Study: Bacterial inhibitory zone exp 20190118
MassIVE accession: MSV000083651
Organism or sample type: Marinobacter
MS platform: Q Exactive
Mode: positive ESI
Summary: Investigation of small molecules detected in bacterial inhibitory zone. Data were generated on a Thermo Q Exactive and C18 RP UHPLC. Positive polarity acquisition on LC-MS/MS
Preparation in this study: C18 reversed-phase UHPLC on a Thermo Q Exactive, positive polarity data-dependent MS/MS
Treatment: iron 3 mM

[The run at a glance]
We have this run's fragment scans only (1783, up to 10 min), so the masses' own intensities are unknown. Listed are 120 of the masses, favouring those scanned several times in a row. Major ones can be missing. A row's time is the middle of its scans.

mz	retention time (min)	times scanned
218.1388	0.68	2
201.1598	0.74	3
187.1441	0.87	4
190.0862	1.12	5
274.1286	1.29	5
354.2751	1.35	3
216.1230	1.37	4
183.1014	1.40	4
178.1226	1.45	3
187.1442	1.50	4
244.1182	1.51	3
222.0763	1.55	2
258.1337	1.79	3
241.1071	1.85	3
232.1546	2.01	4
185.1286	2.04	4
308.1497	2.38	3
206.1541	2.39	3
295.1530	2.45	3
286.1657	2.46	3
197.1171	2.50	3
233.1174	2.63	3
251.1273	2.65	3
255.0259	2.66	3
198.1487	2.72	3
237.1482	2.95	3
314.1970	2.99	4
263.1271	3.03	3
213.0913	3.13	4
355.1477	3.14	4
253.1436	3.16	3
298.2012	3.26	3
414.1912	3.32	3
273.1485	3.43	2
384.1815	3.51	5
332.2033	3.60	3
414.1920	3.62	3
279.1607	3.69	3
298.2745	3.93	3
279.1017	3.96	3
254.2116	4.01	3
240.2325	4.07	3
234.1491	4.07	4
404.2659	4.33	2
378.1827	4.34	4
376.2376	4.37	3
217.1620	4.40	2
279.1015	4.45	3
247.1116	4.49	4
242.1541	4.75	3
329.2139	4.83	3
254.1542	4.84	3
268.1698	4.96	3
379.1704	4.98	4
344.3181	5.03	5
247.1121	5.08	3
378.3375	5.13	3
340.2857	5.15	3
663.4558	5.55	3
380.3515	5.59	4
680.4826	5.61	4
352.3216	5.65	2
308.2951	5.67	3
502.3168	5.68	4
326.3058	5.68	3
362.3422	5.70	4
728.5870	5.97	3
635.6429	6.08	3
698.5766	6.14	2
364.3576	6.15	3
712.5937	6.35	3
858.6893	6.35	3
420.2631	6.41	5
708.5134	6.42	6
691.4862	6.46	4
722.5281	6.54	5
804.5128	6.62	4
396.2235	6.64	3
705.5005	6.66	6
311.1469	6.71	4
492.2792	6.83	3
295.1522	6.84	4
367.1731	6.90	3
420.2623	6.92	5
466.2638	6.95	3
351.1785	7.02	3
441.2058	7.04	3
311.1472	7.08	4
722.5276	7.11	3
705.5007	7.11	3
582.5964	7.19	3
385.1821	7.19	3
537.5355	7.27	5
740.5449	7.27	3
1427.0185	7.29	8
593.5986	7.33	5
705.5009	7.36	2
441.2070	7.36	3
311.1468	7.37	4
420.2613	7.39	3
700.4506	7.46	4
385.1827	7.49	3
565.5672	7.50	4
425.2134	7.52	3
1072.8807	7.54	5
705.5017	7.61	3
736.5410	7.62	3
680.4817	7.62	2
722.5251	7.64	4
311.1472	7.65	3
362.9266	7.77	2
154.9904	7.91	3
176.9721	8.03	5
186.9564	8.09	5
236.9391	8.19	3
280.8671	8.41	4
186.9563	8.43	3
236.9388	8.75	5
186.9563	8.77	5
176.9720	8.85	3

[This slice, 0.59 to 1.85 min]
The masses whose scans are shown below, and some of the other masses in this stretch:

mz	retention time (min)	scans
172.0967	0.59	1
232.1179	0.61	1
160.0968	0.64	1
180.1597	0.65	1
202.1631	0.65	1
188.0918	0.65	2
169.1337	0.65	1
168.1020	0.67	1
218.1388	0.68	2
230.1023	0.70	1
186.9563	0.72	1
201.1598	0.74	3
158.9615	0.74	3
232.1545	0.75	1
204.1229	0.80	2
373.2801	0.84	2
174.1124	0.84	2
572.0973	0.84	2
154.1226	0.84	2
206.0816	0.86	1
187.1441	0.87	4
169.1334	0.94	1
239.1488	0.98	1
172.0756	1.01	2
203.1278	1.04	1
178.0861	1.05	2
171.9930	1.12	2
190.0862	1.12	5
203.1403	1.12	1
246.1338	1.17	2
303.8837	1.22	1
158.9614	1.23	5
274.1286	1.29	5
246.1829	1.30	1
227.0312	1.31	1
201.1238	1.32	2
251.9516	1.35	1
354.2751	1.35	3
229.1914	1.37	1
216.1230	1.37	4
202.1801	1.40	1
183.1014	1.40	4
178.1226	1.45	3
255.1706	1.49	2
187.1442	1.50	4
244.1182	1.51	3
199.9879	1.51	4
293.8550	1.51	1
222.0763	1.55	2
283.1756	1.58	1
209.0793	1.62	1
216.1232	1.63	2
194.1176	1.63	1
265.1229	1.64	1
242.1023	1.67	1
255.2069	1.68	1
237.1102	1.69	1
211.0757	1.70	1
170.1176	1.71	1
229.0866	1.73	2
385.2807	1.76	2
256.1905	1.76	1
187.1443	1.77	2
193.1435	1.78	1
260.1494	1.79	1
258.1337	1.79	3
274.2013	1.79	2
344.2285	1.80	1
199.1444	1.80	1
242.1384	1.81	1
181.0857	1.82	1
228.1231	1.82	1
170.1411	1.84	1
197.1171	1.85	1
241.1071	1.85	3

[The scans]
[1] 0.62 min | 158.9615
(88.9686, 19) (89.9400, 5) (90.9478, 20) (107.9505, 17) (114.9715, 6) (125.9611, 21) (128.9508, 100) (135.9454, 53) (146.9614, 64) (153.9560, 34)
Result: Reads as salt cluster ion.

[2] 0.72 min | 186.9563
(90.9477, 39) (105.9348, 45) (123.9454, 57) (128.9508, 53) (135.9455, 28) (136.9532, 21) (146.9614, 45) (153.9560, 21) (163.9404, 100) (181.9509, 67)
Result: Reads as inorganic or metal-containing ion.

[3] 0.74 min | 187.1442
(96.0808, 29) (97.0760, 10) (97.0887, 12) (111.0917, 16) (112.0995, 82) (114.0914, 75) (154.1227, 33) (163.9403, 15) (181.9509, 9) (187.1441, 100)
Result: Likely formula C9H18N2O2 ([M+H]+, ion C9H19N2O2+).
Peak formulas, by exact mass: 96.0808 = C6H10N+; 97.0760 = C5H9N2+; 111.0917 = C6H11N2+; 114.0914 = C6H12NO+; 187.1441 = C9H19N2O2+ precursor

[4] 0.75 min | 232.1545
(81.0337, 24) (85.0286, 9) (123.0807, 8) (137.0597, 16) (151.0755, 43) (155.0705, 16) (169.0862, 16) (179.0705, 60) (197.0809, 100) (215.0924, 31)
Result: Likely formula C11H18O4 ([M+NH4]+, ion C11H22NO4+). Some main peaks are unassigned, so the spectrum may be mixed.

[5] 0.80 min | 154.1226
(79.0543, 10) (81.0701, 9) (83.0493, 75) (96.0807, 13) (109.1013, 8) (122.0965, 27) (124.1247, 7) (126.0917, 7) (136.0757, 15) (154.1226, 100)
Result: Likely formula C9H15NO ([M+H]+, ion C9H16NO+).
Peak formulas, by exact mass: 79.0543 = C6H7+; 81.0701 = C6H9+; 83.0493 = C5H7O+; 96.0807 = C6H10N+; 109.1013 = C8H13+; 122.0965 = C8H12N+; 126.0917 = C7H12NO+; 154.1226 = C9H16NO+ precursor

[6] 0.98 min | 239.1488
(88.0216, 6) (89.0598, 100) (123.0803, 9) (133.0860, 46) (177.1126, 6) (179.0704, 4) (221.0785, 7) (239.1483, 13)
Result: Likely pentaethylene glycol, OCCOCCOCCOCCOCCO (C10H22O6, [M+H]+).
Chance of each structure for C10H22O6 [M+H]+: pentaethylene glycol, OCCOCCOCCOCCOCCO (0.87); other (0.13)
Peak formulas, by exact mass: 89.0598 = C4H9O2+ (piece *CCOCCO); 133.0860 = C6H13O3+ (piece *CCOCCOCCO); 177.1126 = C8H17O4+ (piece *CCOCCOCCOCCO); 239.1483 = C10H23O6+ precursor

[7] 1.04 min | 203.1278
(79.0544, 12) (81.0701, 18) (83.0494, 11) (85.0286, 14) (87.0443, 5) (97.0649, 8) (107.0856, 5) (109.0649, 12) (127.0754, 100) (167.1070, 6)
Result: Ion formula C10H19O4+; adduct and structure open.
Peak formulas, by exact mass: 79.0544 = C6H7+; 81.0701 = C6H9+; 83.0494 = C5H7O+; 85.0286 = C4H5O2+; 87.0443 = C4H7O2+; 97.0649 = C6H9O+; 107.0856 = C8H11+; 109.0649 = C7H9O+; 127.0754 = C7H11O2+; 167.1070 = C10H15O2+

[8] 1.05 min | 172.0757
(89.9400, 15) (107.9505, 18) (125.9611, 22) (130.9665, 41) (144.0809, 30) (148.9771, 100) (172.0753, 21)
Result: Ion formula C11H10NO+; adduct and structure open. A better scan would help confirm this. Some main peaks are unassigned, so the spectrum may be mixed.

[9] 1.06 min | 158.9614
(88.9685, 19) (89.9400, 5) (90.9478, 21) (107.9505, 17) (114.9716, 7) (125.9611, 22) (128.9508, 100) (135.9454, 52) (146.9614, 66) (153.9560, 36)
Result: Reads as salt cluster ion.

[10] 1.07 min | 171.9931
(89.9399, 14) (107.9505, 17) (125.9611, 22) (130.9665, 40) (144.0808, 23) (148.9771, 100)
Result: Reads as inorganic or metal-containing ion.

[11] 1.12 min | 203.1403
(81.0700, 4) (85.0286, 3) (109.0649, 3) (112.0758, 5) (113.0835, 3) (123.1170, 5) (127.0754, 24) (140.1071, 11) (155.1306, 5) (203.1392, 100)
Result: Best ion formula, uncertain: C9H19N2O3+.
Peak formulas, by exact mass: 81.0700 = C6H9+; 85.0286 = C4H5O2+; 109.0649 = C7H9O+; 112.0758 = C6H10NO+; 127.0754 = C7H11O2+; 140.1071 = C8H14NO+; 203.1392 = C9H19N2O3+ precursor

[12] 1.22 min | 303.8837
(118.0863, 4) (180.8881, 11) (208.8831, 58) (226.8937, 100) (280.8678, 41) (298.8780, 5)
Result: Reads as inorganic or metal-containing ion.

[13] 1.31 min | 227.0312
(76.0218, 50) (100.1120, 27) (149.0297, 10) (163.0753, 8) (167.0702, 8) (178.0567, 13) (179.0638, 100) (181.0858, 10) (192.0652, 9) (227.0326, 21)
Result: Tentative formulas, best first: C9H11N2OS2+ 0.59. Top candidate: [M+H]+ of C9H10N2OS2. Under C9H11N2OS2+: fragment formulas: 179.0638 C9H11N2S+, 76.0218 C2H6NS+.

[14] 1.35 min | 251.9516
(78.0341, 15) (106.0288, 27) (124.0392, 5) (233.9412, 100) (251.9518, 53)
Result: Mass differences fit H2O to 233.9412.

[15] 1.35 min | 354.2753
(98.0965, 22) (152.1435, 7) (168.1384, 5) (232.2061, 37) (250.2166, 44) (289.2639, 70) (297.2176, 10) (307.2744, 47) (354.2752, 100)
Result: Likely formula C19H35N3O3 ([M+H]+, ion C19H36N3O3+).
Peak formulas, by exact mass: 98.0965 = C6H12N+; 152.1435 = C10H18N+; 168.1384 = C10H18NO+; 232.2061 = C16H26N+; 250.2166 = C16H28NO+; 297.2176 = C16H29N2O3+; 354.2752 = C19H36N3O3+ precursor

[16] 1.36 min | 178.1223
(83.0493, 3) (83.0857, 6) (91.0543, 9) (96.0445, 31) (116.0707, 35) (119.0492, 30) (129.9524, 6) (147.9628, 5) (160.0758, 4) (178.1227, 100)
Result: Ion formula C11H16NO+; adduct and structure open.
Peak formulas, by exact mass: 83.0493 = C5H7O+; 83.0857 = C6H11+; 91.0543 = C7H7+; 96.0445 = C5H6NO+; 119.0492 = C8H7O+; 178.1227 = C11H16NO+ precursor

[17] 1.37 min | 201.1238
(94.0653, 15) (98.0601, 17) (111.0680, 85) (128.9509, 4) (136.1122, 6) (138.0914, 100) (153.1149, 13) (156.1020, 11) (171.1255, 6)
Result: Best ion formula, uncertain: C9H17N2O3+.
Peak formulas, by exact mass: 94.0653 = C6H8N+; 98.0601 = C5H8NO+; 138.0914 = C8H12NO+; 156.1020 = C8H14NO2+

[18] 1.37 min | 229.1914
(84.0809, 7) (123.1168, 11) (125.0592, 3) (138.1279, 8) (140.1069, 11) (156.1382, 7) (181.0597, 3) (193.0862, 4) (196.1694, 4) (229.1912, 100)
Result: Likely formula C12H24N2O2 ([M+H]+, ion C12H25N2O2+). Likely class: Piperidines.
Chance of each structure for C12H24N2O2 [M+H]+: N-(1-hydroxy-2,2,6,6-tetramethylpiperidin-4-yl)propanamide, CCC(=O)NC1CC(C)(C)N(O)C(C)(C)C1 (0.35); CC(=O)N(C)C1CC(C)(C)N(O)C(C)(C)C1 (0.05); other (0.60)
Peak formulas, by exact mass: 84.0809 = C5H10N+; 123.1168 = C9H15+; 125.0592 = C7H9O2+; 138.1279 = C9H16N+; 140.1069 = C8H14NO+; 156.1382 = C9H18NO+; 229.1912 = C12H25N2O2+ precursor

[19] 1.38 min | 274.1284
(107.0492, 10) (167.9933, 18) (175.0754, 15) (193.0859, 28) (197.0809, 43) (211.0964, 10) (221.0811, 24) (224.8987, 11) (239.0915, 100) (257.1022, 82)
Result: Likely formula C12H16O6 ([M+NH4]+, ion C12H20NO6+).
Peak formulas, by exact mass: 107.0492 = C7H7O+; 175.0754 = C11H11O2+; 193.0859 = C11H13O3+; 197.0809 = C10H13O4+; 211.0964 = C11H15O4+; 221.0811 = C12H13O4+; 239.0915 = C12H15O5+; 257.1022 = C12H17O6+

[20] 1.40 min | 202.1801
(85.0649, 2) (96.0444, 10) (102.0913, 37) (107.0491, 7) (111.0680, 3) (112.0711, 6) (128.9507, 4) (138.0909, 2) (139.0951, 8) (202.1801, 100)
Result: Ion formula C11H24NO2+; adduct and structure open.
Chance of each structure for C11H23NO2 [M+H]+: 4-Hydroxy-1-(2-hydroxyethyl)-2,2,6,6-tetramethylpiperidine, CC1(C)CC(O)CC(C)(C)N1CCO (0.10); other (0.90)
Peak formulas, by exact mass: 85.0649 = C5H9O+; 102.0913 = C5H12NO+; 202.1801 = C11H24NO2+ precursor

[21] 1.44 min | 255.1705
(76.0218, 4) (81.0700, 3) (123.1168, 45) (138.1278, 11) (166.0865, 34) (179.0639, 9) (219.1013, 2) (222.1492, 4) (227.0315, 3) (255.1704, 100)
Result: Likely formula C13H22N2O3 ([M+H]+, ion C13H23N2O3+).
Chance of each structure for C13H22N2O3 [M+H]+: CC1(C)CC(N2C(=O)CCC2=O)CC(C)(C)N1O (0.50); CC1(C)CC(NC(=O)C=CC=O)CC(C)(C)N1O (0.04); other (0.46)
Peak formulas, by exact mass: 81.0700 = C6H9+; 123.1168 = C9H15+; 138.1278 = C9H16N+; 166.0865 = C9H12NO2+; 255.1704 = C13H23N2O3+ precursor

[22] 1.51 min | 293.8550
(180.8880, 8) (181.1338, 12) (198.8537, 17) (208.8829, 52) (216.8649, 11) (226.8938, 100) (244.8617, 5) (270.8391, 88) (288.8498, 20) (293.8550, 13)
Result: Reads as inorganic or metal-containing ion.

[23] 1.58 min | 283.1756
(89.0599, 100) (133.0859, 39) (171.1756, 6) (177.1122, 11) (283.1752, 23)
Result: C12H26O7, seen as [M+H]+; assigned to Hexaethylene glycol, OCCOCCOCCOCCOCCOCCO. Likely class: Organooxygen compounds.
Chance of each structure for C12H26O7 [M+H]+: Hexaethylene glycol, OCCOCCOCCOCCOCCOCCO (0.94); other (0.06)
Peak formulas, by exact mass: 89.0599 = C4H9O2+ (piece *CCOCCO); 133.0859 = C6H13O3+ (piece *CCOCCOCCO); 171.1756 = C11H23O+; 177.1122 = C8H17O4+ (piece *CCOCCOCCOCCO); 283.1752 = C12H27O7+ precursor

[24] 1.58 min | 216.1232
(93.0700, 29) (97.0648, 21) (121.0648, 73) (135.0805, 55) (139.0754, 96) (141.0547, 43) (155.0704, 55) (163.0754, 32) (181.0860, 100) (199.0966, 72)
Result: Likely formula C10H14O4 ([M+NH4]+, ion C10H18NO4+).
Peak formulas, by exact mass: 93.0700 = C7H9+; 97.0648 = C6H9O+; 121.0648 = C8H9O+; 135.0805 = C9H11O+; 139.0754 = C8H11O2+; 141.0547 = C7H9O3+; 155.0704 = C8H11O3+; 163.0754 = C10H11O2+; 181.0860 = C10H13O3+; 199.0966 = C10H15O4+

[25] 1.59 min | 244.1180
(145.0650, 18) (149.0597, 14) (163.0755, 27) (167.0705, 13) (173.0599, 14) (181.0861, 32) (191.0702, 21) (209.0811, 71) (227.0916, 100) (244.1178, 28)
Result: Likely formula C11H14O5 ([M+NH4]+, ion C11H18NO5+).
Peak formulas, by exact mass: 145.0650 = C10H9O+; 149.0597 = C9H9O2+; 163.0755 = C10H11O2+; 167.0705 = C9H11O3+; 173.0599 = C11H9O2+; 181.0861 = C10H13O3+; 191.0702 = C11H11O3+; 209.0811 = C11H13O4+; 227.0916 = C11H15O5+; 244.1178 = C11H18NO5+ precursor

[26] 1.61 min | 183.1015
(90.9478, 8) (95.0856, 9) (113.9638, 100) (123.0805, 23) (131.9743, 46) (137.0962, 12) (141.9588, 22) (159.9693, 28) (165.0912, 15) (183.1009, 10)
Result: Best ion formula, uncertain: C10H15O3+. Some main peaks are unassigned, so the spectrum may be mixed.

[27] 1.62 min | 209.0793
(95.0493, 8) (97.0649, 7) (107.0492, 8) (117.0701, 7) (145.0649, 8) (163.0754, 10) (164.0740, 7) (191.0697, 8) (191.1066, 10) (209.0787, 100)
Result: Mass differences fit H2O to 191.0697. Small ions: 117.0701 C9H9+.

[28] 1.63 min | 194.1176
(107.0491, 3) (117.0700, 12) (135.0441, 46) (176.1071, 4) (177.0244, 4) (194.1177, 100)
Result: Ion formula C11H16NO2+; adduct and structure open.
Peak formulas, by exact mass: 107.0491 = C7H7O+; 117.0700 = C9H9+; 135.0441 = C8H7O2+; 176.1071 = C11H14NO+; 194.1177 = C11H16NO2+ precursor

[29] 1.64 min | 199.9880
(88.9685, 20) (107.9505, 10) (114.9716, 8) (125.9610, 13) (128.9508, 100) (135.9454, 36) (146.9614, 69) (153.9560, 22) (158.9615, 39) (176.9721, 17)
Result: Reads as inorganic or metal-containing ion.

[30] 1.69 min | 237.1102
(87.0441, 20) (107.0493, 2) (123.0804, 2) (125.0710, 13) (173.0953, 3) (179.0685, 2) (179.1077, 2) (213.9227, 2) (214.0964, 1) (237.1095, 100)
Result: Reads as inorganic or metal-containing ion. A better scan would help confirm this.

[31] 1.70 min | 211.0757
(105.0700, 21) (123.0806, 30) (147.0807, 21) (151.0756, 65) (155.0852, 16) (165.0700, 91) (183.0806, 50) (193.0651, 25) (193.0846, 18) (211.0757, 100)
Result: Ion formula C14H11O2+; adduct and structure open.

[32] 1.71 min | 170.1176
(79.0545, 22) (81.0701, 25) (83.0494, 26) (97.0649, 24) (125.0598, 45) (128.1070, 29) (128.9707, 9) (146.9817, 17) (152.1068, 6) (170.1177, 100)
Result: Likely formula C9H15NO2 ([M+H]+, ion C9H16NO2+).
Peak formulas, by exact mass: 79.0545 = C6H7+; 81.0701 = C6H9+; 83.0494 = C5H7O+; 97.0649 = C6H9O+; 125.0598 = C7H9O2+; 128.1070 = C7H14NO+; 152.1068 = C9H14NO+; 170.1177 = C9H16NO2+ precursor

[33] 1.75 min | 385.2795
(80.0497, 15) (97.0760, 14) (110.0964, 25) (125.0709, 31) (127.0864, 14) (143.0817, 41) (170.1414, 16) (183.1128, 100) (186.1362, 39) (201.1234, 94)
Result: Small ions: 110.0964 C7H12N+, 97.0760 C5H9N2+, 80.0497 C5H6N+.

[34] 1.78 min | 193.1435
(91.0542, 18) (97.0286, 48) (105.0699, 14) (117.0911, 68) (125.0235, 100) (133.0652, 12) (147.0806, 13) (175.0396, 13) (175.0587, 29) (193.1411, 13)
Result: Best ion formula, uncertain: C9H21O4+. Another ion of the same compound would help confirm this.

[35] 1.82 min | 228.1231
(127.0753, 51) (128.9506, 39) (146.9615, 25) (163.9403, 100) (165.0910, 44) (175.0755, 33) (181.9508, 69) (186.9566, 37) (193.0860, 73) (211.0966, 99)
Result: Likely formula C11H14O4 ([M+NH4]+, ion C11H18NO4+).
Peak formulas, by exact mass: 127.0753 = C7H11O2+; 165.0910 = C10H13O2+; 175.0755 = C11H11O2+; 193.0860 = C11H13O3+; 211.0966 = C11H15O4+

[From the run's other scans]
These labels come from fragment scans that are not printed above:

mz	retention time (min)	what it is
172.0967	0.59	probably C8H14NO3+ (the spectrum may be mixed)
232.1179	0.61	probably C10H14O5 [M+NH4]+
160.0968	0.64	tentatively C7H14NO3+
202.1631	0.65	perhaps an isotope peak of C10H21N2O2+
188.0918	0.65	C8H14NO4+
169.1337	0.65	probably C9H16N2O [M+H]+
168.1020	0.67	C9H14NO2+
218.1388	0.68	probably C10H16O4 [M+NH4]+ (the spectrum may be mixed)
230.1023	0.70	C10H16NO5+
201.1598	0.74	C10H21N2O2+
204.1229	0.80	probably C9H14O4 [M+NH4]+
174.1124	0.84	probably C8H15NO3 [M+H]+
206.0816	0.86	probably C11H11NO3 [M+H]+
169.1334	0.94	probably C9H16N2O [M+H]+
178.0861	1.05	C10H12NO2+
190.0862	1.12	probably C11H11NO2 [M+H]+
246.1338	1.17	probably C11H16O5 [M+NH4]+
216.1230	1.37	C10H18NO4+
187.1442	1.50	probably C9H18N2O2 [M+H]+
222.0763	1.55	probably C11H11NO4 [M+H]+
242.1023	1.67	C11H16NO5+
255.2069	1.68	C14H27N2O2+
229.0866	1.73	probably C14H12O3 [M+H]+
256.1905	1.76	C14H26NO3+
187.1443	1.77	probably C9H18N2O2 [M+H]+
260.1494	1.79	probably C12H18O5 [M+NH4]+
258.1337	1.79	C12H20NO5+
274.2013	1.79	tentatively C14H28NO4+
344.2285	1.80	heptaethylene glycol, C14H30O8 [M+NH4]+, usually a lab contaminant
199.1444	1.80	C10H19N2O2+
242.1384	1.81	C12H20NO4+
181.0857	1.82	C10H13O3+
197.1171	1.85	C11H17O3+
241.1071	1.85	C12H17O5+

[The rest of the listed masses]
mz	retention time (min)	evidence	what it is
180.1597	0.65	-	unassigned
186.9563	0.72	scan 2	probably an inorganic or metal-containing ion
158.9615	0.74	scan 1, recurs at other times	probably a salt cluster ion (perhaps background, or a peak's tail)
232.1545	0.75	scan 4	probably C11H18O4 [M+NH4]+ (the spectrum may be mixed)
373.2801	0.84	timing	probably [2M+H]+ of the molecule that gives 187.1441 (C9H18N2O2)
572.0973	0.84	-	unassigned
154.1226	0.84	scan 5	probably C9H15NO [M+H]+
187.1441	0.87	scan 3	probably C9H18N2O2 [M+H]+
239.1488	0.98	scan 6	likely pentaethylene glycol, C10H22O6 [M+H]+, usually a lab contaminant
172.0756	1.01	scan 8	probably C11H10NO+ (the spectrum may be mixed)
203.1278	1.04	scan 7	C10H19O4+
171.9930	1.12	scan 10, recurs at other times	probably an inorganic or metal-containing ion (perhaps background, or a peak's tail)
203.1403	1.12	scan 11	tentatively C9H19N2O3+
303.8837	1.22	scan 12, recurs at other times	probably an inorganic or metal-containing ion (perhaps background, or a peak's tail)
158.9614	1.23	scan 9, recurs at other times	probably a salt cluster ion (perhaps background, or a peak's tail)
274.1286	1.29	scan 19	probably C12H16O6 [M+NH4]+
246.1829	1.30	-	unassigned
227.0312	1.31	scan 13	unassigned
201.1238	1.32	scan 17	tentatively C9H17N2O3+
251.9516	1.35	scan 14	unassigned
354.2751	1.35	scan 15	probably C19H35N3O3 [M+H]+
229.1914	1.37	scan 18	probably C12H24N2O2 [M+H]+
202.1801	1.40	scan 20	C11H24NO2+
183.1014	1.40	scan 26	tentatively C10H15O3+ (the spectrum may be mixed)
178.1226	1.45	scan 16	C11H16NO+
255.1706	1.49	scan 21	probably C13H22N2O3 [M+H]+
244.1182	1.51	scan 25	probably C11H14O5 [M+NH4]+
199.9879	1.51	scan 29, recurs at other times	probably an inorganic or metal-containing ion (perhaps background, or a peak's tail)
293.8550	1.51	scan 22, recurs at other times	probably an inorganic or metal-containing ion (perhaps background, or a peak's tail)
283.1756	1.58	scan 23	Hexaethylene glycol, C12H26O7 [M+H]+, usually a lab contaminant
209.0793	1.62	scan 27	unassigned
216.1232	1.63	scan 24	probably C10H14O4 [M+NH4]+
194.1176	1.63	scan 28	C11H16NO2+
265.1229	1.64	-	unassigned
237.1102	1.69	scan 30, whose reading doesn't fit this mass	unassigned
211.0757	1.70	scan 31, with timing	probably [M+H-H2O]+ of the molecule that gives 229.0866 (C14H12O3)
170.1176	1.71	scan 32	probably C9H15NO2 [M+H]+
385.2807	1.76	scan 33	unassigned
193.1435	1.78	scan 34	tentatively C9H21O4+
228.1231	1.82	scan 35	probably C11H14O4 [M+NH4]+
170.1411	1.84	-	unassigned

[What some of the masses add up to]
- At 0.87 min, 2 masses probably come from one molecule, C9H18N2O2: 187.1441 [M+H]+ and 373.2801 [2M+H]+.
- At 1.73 min, 2 masses probably come from one molecule, C14H12O3: 229.0866 [M+H]+ and 211.0757 [M+H-H2O]+.